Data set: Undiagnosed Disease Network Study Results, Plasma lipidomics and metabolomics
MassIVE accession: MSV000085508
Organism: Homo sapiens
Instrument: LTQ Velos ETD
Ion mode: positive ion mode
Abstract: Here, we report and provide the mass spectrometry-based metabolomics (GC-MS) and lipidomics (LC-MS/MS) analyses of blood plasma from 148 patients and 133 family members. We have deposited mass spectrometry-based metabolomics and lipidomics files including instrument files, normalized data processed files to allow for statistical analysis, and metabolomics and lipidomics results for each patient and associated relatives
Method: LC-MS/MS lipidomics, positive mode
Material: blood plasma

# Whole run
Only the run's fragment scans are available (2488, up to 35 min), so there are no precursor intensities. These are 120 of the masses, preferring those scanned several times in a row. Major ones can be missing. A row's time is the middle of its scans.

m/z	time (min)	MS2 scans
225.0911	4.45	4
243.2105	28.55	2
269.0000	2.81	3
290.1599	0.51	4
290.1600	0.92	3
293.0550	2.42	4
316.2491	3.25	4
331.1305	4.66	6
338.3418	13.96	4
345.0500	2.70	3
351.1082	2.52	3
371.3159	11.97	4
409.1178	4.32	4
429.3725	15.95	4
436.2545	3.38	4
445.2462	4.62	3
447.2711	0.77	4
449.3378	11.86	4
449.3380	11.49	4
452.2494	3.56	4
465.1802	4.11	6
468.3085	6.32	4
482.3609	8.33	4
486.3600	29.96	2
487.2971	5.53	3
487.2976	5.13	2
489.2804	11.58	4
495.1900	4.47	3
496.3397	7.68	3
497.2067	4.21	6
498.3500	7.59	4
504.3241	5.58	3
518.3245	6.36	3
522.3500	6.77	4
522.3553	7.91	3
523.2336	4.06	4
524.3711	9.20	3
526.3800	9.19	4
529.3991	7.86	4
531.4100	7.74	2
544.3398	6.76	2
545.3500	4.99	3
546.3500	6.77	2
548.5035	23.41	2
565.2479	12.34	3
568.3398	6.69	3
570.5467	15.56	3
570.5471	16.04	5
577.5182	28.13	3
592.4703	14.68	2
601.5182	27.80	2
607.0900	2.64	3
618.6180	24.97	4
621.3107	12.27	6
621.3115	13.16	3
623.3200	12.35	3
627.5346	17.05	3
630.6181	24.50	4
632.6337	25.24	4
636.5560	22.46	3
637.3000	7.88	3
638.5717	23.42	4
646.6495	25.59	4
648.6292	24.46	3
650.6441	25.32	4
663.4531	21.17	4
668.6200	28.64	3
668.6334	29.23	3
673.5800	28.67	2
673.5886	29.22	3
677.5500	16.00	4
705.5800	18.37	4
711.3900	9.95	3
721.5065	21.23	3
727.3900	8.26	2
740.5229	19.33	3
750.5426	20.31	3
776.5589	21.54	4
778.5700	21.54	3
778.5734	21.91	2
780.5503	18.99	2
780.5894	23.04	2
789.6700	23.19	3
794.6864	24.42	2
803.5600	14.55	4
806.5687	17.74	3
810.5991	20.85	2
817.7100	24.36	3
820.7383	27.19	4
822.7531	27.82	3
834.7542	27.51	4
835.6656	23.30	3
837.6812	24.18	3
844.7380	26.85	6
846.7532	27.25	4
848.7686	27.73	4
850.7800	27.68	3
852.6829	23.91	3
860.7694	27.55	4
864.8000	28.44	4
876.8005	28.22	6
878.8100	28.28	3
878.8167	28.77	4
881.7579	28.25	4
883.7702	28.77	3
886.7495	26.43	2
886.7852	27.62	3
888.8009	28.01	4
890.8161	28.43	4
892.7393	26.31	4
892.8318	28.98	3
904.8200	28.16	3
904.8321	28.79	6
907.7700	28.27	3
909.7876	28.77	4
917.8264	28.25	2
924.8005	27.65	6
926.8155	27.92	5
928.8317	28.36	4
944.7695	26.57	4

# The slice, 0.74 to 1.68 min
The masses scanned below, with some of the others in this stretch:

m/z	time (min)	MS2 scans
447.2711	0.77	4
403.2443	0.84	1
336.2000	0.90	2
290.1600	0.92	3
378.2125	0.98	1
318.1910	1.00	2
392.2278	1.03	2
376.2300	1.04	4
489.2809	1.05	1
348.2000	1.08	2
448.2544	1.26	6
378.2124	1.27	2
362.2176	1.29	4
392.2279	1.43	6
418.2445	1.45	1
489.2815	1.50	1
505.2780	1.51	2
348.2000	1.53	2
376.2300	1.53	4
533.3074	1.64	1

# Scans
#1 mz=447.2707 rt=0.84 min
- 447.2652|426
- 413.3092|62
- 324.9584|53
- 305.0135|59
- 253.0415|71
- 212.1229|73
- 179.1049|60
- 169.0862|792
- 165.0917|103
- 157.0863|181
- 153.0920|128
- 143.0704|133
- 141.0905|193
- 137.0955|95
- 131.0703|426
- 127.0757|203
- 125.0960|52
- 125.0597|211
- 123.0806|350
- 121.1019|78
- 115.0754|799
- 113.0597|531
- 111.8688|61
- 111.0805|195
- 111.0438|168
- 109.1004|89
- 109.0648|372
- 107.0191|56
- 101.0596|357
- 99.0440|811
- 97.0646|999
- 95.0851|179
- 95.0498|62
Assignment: Small ions: 165.0917 C10H13O2+, 157.0863 C8H13O3+, 143.0704 C7H11O3+, 131.0703 C6H11O3+, 127.0757 C7H11O2+, 125.0960 C8H13O+, 125.0597 C7H9O2+, 123.0806 C8H11O+, 121.1019 C9H13+, 115.0754 C6H11O2+, 113.0597 C6H9O2+, 111.0805 C7H11O+, 109.0648 C7H9O+, 101.0596 C5H9O2+, 99.0440 C5H7O2+, 97.0646 C6H9O+, 95.0851 C7H11+, 95.0498 C6H7O+. Candidate ion formulas, none certain: C21H39N2O8+ 0.22.

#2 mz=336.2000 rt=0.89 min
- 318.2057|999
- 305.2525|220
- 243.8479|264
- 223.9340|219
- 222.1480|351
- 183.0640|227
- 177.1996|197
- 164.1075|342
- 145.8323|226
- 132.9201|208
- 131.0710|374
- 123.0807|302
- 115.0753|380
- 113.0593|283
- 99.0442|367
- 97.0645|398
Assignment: Tentative composition C15H30NO7+. Another ion of the same compound would help confirm this. Estimated probability 0.81.
Assigned peaks:
- m/z 222.1480 C13H20NO2+
- m/z 164.1075 C10H14NO+
- m/z 131.0710 C6H11O3+
- m/z 123.0807 C8H11O+
- m/z 115.0753 C6H11O2+
- m/z 113.0593 C6H9O2+
- m/z 99.0442 C5H7O2+
- m/z 97.0645 C6H9O+

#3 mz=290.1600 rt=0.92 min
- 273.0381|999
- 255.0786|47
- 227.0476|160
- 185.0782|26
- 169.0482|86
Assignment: The ion is C13H24NO6+. A better scan would help confirm this. Much of the strong signal is not assigned to this ion.

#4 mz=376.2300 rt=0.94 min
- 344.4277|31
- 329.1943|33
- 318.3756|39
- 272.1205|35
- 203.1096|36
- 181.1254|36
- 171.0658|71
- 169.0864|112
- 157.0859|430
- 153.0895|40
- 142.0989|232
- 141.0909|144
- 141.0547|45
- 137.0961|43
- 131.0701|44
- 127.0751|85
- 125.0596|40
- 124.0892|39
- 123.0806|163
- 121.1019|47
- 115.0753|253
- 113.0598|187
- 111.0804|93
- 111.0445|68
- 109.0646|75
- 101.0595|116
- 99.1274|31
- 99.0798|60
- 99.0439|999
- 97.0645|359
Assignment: Candidate ion formulas, none certain: C16H35NNaO7+ 0.80. The first would be C16H35NO7 as [M+Na]+. Assuming C16H35NNaO7+: fragment formulas: 171.0658 C8H11O4+, 169.0864 C9H13O3+, 157.0859 C8H13O3+, 153.0895 C7H14NaO2+, 141.0909 C8H13O2+, 141.0547 C7H9O3+, 137.0961 C9H13O+, 131.0701 C6H11O3+, 127.0751 C7H11O2+, 125.0596 C7H9O2+, 123.0806 C8H11O+, 121.1019 C9H13+, 115.0753 C6H11O2+, 113.0598 C6H9O2+, 111.0804 C7H11O+, 111.0445 C6H7O2+, 109.0646 C7H9O+, 101.0595 C5H9O2+, 99.0798 C6H11O+, 99.0439 C5H7O2+, 97.0645 C6H9O+.

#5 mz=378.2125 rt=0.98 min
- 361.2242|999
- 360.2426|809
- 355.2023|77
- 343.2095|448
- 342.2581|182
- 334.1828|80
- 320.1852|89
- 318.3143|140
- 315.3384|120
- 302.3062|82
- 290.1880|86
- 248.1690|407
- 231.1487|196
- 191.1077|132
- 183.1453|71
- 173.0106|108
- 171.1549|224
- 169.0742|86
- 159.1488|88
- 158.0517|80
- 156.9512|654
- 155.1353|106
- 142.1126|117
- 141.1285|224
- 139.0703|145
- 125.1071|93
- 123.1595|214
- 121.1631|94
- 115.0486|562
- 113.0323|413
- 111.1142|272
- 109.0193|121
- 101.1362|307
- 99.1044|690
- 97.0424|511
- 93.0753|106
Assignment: The ion is C17H32NO8+. A better scan would help confirm this.

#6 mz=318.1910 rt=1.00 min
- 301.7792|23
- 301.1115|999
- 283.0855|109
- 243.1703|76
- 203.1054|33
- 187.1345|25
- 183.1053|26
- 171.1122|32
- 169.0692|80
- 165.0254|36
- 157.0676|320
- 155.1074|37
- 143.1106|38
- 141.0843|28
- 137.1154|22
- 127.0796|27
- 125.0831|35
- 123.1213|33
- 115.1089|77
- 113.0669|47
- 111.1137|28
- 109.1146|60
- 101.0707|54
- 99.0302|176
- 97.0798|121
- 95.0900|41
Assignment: The ion is C15H28NO6+. A better scan would help confirm this. Much of the strong signal is not assigned to this ion.

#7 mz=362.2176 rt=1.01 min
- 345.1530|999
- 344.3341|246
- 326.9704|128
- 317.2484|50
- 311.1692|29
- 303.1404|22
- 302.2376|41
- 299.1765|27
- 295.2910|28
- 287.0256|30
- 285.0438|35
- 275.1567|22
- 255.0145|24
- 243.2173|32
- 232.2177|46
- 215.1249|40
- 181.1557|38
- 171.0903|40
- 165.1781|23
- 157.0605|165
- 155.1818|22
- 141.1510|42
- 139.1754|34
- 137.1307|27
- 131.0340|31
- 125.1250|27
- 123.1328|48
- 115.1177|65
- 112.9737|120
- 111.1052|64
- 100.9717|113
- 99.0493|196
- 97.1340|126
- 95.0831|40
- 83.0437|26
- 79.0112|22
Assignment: The ion is C17H32NO7+. A better scan would help confirm this. Much of the strong signal is not assigned to this ion.

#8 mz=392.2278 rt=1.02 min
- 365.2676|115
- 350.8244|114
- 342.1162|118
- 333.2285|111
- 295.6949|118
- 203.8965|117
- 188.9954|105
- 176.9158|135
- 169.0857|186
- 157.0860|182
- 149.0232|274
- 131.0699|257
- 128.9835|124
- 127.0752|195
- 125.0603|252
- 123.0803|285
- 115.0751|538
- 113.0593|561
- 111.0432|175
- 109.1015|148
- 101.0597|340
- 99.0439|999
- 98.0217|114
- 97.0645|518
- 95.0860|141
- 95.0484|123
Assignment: Tentative composition C18H34NO8+. Estimated probability 0.64.
Assigned peaks:
- m/z 333.2285 C17H33O6+ (CHNO2 lost)
- m/z 169.0857 C9H13O3+
- m/z 157.0860 C8H13O3+
- m/z 149.0232 C8H5O3+
- m/z 131.0699 C6H11O3+
- m/z 127.0752 C7H11O2+
- m/z 125.0603 C7H9O2+
- m/z 123.0803 C8H11O+
- m/z 115.0751 C6H11O2+
- m/z 113.0593 C6H9O2+
- m/z 111.0432 C6H7O2+
- m/z 109.1015 C8H13+
- m/z 101.0597 C5H9O2+
- m/z 99.0439 C5H7O2+
- m/z 97.0645 C6H9O+
- m/z 95.0860 C7H11+
- m/z 95.0484 C6H7O+

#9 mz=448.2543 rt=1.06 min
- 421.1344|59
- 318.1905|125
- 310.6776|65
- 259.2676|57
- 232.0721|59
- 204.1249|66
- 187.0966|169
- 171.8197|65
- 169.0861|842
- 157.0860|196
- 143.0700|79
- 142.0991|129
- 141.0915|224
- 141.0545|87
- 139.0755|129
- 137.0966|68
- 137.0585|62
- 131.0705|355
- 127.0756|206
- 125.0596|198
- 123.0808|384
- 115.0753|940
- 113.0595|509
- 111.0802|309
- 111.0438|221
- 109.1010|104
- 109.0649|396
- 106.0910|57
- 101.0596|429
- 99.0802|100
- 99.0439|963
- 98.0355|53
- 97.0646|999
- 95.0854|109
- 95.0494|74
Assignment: Tentative composition C21H38NO9+. Estimated probability 0.59.
Assigned peaks:
- m/z 318.1905 C15H28NO6+ (C6H10O3 lost)
- m/z 187.0966 C9H15O4+
- m/z 169.0861 C9H13O3+
- m/z 157.0860 C8H13O3+
- m/z 143.0700 C7H11O3+
- m/z 141.0915 C8H13O2+
- m/z 141.0545 C7H9O3+
- m/z 139.0755 C8H11O2+
- m/z 137.0966 C9H13O+
- m/z 131.0705 C6H11O3+
- m/z 127.0756 C7H11O2+
- m/z 125.0596 C7H9O2+
- m/z 123.0808 C8H11O+
- m/z 115.0753 C6H11O2+
- m/z 113.0595 C6H9O2+
- m/z 111.0802 C7H11O+
- m/z 111.0438 C6H7O2+
- m/z 109.1010 C8H13+
- m/z 109.0649 C7H9O+
- m/z 101.0596 C5H9O2+
- m/z 99.0802 C6H11O+
- m/z 99.0439 C5H7O2+
- m/z 97.0646 C6H9O+
- m/z 95.0854 C7H11+
- m/z 95.0494 C6H7O+

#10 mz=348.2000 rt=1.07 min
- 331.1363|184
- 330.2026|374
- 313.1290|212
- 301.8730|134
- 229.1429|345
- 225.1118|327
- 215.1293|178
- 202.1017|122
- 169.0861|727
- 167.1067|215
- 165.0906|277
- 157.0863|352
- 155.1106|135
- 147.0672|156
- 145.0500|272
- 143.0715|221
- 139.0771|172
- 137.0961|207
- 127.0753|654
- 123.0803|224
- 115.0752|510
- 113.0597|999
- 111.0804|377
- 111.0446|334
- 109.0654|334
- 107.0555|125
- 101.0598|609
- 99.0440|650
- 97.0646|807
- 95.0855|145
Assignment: C16H30NO7+; most likely C16H26O7 as [M+NH4]+. No structure assigned. Estimated probability 0.78.
Assigned peaks:
- m/z 229.1429 C12H21O4+ (C4H9NO3 lost)
- m/z 169.0861 C9H13O3+ (C7H17NO4 lost)
- m/z 167.1067 C10H15O2+ (C6H15NO5 lost)
- m/z 165.0906 C10H13O2+
- m/z 157.0863 C8H13O3+ (C8H17NO4 lost)
- m/z 145.0500 C6H9O4+
- m/z 137.0961 C9H13O+
- m/z 127.0753 C7H11O2+
- m/z 123.0803 C8H11O+
- m/z 115.0752 C6H11O2+
- m/z 113.0597 C6H9O2+
- m/z 111.0804 C7H11O+
- m/z 111.0446 C6H7O2+
- m/z 109.0654 C7H9O+
- m/z 101.0598 C5H9O2+
- m/z 99.0440 C5H7O2+
- m/z 97.0646 C6H9O+
- m/z 95.0855 C7H11+

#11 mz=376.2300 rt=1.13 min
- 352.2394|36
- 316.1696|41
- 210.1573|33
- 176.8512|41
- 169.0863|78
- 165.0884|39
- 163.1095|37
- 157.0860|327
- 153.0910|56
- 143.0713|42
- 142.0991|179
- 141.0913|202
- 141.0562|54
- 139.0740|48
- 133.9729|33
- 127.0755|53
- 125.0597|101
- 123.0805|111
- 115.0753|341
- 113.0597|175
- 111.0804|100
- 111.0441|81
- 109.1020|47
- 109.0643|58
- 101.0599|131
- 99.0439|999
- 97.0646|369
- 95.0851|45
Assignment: Candidate ion formulas, none certain: C16H35NNaO7+ 0.80. The first would be C16H35NO7 as [M+Na]+. Assuming C16H35NNaO7+: fragments: 169.0863 C9H13O3+, 157.0860 C8H13O3+, 153.0910 C9H13O2+, 143.0713 C7H11O3+, 141.0913 C8H13O2+, 139.0740 C6H12NaO2+, 127.0755 C7H11O2+, 125.0597 C7H9O2+, 123.0805 C8H11O+, 115.0753 C6H11O2+, 113.0597 C6H9O2+, 111.0804 C7H11O+, 111.0441 C6H7O2+, 109.1020 C8H13+, 109.0643 C7H9O+, 101.0599 C5H9O2+, 99.0439 C5H7O2+, 97.0646 C6H9O+, 95.0851 C7H11+.

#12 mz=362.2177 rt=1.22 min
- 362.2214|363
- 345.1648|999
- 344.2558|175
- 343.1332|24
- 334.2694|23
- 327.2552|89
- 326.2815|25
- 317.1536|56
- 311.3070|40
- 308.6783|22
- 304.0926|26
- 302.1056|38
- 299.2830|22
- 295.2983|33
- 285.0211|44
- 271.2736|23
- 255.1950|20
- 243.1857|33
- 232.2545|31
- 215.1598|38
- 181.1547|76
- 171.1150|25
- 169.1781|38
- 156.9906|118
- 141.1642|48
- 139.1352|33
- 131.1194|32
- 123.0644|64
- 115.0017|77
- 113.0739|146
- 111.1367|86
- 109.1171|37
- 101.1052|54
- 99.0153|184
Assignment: The ion is C17H32NO7+. A better scan would help confirm this. Much of the strong signal is not assigned to this ion.

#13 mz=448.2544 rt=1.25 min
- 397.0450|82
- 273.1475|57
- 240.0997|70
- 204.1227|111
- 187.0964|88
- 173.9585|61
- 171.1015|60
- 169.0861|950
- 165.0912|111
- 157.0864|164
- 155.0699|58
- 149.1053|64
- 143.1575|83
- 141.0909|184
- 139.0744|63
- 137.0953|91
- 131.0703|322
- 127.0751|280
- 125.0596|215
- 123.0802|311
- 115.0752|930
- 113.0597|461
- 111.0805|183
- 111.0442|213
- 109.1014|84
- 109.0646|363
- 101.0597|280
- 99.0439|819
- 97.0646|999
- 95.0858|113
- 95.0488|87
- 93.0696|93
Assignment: Tentative composition C21H38NO9+. Estimated probability 0.59.
Assigned peaks:
- m/z 204.1227 C9H18NO4+
- m/z 187.0964 C9H15O4+
- m/z 171.1015 C9H15O3+
- m/z 169.0861 C9H13O3+
- m/z 165.0912 C10H13O2+
- m/z 157.0864 C8H13O3+
- m/z 155.0699 C8H11O3+
- m/z 141.0909 C8H13O2+
- m/z 137.0953 C9H13O+
- m/z 131.0703 C6H11O3+
- m/z 127.0751 C7H11O2+
- m/z 125.0596 C7H9O2+
- m/z 123.0802 C8H11O+
- m/z 115.0752 C6H11O2+
- m/z 113.0597 C6H9O2+
- m/z 111.0805 C7H11O+
- m/z 111.0442 C6H7O2+
- m/z 109.1014 C8H13+
- m/z 109.0646 C7H9O+
- m/z 101.0597 C5H9O2+
- m/z 99.0439 C5H7O2+
- m/z 97.0646 C6H9O+
- m/z 95.0858 C7H11+
- m/z 95.0488 C6H7O+
- m/z 93.0696 C7H9+

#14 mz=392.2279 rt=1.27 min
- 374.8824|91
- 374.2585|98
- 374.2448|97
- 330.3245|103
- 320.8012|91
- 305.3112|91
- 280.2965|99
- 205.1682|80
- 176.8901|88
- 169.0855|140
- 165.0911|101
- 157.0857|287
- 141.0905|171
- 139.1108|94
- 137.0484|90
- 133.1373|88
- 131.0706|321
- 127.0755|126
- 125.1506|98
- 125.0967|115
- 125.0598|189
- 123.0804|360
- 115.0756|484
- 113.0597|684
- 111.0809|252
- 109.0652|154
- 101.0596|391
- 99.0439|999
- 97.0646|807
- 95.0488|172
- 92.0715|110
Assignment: Tentative composition C18H34NO8+. Estimated probability 0.64.
Assigned peaks:
- m/z 169.0855 C9H13O3+
- m/z 165.0911 C10H13O2+
- m/z 157.0857 C8H13O3+
- m/z 141.0905 C8H13O2+
- m/z 131.0706 C6H11O3+
- m/z 127.0755 C7H11O2+
- m/z 125.0967 C8H13O+
- m/z 125.0598 C7H9O2+
- m/z 123.0804 C8H11O+
- m/z 115.0756 C6H11O2+
- m/z 113.0597 C6H9O2+
- m/z 111.0809 C7H11O+
- m/z 109.0652 C7H9O+
- m/z 101.0596 C5H9O2+
- m/z 99.0439 C5H7O2+
- m/z 97.0646 C6H9O+
- m/z 95.0488 C6H7O+

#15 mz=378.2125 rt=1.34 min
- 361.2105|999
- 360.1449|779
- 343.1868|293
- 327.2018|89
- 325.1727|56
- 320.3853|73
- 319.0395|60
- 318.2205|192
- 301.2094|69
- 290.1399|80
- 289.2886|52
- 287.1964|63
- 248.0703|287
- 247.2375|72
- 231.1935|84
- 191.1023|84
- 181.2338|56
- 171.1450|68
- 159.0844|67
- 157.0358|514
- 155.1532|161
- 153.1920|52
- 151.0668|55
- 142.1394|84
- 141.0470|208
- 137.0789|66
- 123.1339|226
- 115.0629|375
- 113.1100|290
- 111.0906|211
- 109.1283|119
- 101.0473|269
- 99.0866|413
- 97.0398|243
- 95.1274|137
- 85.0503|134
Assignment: Tentative composition C17H32NO8+. A better scan would help confirm this.

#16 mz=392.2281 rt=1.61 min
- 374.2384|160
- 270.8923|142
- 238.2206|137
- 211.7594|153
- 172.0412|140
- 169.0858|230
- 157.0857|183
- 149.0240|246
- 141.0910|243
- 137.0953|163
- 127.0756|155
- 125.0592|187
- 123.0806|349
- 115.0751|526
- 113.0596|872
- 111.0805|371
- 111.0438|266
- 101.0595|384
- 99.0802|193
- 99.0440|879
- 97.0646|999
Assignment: Tentative composition C18H34NO8+. Estimated probability 0.64.
Assigned peaks:
- m/z 169.0858 C9H13O3+
- m/z 157.0857 C8H13O3+
- m/z 149.0240 C8H5O3+
- m/z 141.0910 C8H13O2+
- m/z 137.0953 C9H13O+
- m/z 127.0756 C7H11O2+
- m/z 125.0592 C7H9O2+
- m/z 123.0806 C8H11O+
- m/z 115.0751 C6H11O2+
- m/z 113.0596 C6H9O2+
- m/z 111.0805 C7H11O+
- m/z 111.0438 C6H7O2+
- m/z 101.0595 C5H9O2+
- m/z 99.0802 C6H11O+
- m/z 99.0440 C5H7O2+
- m/z 97.0646 C6H9O+

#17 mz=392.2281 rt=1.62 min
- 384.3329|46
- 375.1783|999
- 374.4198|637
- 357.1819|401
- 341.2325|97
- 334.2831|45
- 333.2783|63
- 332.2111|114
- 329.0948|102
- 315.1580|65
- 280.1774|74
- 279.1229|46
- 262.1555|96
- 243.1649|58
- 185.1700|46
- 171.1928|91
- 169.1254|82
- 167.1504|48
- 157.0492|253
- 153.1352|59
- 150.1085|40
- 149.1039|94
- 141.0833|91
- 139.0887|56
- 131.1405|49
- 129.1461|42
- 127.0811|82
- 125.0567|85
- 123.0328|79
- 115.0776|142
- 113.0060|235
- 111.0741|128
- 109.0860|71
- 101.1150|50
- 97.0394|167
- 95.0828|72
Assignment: Tentative composition C19H30N5O4+. A better scan would help confirm this.

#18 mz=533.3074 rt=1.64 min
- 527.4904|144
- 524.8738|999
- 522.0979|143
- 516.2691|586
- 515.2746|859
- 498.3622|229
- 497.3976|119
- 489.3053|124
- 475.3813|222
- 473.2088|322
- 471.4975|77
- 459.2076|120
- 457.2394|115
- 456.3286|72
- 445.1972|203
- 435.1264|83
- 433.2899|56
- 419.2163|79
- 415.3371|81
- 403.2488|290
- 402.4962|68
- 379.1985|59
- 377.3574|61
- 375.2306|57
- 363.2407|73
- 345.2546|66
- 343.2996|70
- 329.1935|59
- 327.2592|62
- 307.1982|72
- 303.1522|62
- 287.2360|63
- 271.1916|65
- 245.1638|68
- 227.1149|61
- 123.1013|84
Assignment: Tentative composition C28H46NaO8+. A better scan would help confirm this. Much of the strong signal is not assigned to this ion.

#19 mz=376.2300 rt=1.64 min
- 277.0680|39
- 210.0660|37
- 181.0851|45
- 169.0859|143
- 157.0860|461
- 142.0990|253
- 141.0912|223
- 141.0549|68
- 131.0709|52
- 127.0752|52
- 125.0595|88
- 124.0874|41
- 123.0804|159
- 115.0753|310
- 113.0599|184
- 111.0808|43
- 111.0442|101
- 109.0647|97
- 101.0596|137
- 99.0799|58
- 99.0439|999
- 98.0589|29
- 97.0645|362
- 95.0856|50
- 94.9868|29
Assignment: Candidate ion formulas, none certain: C16H35NNaO7+ 0.82. The first would be C16H35NO7 as [M+Na]+. Assuming C16H35NNaO7+: fragments: 181.0851 C10H13O3+, 169.0859 C9H13O3+, 157.0860 C8H13O3+, 141.0912 C8H13O2+, 141.0549 C7H9O3+, 131.0709 C6H11O3+, 127.0752 C7H11O2+, 125.0595 C7H9O2+, 123.0804 C8H11O+, 115.0753 C6H11O2+, 113.0599 C6H9O2+, 111.0808 C7H11O+, 111.0442 C6H7O2+, 109.0647 C7H9O+, 101.0596 C5H9O2+, 99.0799 C6H11O+, 99.0439 C5H7O2+, 97.0645 C6H9O+, 95.0856 C7H11+.

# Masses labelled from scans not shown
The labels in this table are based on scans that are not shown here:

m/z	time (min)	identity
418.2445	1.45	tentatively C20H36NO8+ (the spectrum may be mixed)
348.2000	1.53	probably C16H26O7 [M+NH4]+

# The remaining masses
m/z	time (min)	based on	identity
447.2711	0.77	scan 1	unknown
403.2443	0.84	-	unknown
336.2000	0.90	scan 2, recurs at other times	tentatively C15H30NO7+ (perhaps background, or a peak's tail)
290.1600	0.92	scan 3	probably C13H24NO6+ (the spectrum may be mixed)
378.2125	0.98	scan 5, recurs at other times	probably C17H32NO8+ (perhaps background, or a peak's tail)
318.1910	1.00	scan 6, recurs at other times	probably C15H28NO6+ (the spectrum may be mixed) (perhaps background, or a peak's tail)
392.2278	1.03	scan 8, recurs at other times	tentatively C18H34NO8+ (perhaps background, or a peak's tail)
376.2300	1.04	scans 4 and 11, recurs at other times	unknown (perhaps background, or a peak's tail)
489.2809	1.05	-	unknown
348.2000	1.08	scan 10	probably C16H26O7 [M+NH4]+
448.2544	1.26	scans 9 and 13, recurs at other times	tentatively C21H38NO9+ (perhaps background, or a peak's tail)
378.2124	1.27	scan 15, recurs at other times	tentatively C17H32NO8+ (perhaps background, or a peak's tail)
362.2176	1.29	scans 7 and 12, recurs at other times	probably C17H32NO7+ (the spectrum may be mixed) (perhaps background, or a peak's tail)
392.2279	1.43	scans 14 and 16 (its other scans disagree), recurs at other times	tentatively C18H34NO8+ (perhaps background, or a peak's tail)
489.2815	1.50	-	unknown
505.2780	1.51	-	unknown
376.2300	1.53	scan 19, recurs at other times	unknown (perhaps background, or a peak's tail)
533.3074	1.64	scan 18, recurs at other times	tentatively C28H46NaO8+ (the spectrum may be mixed) (perhaps background, or a peak's tail)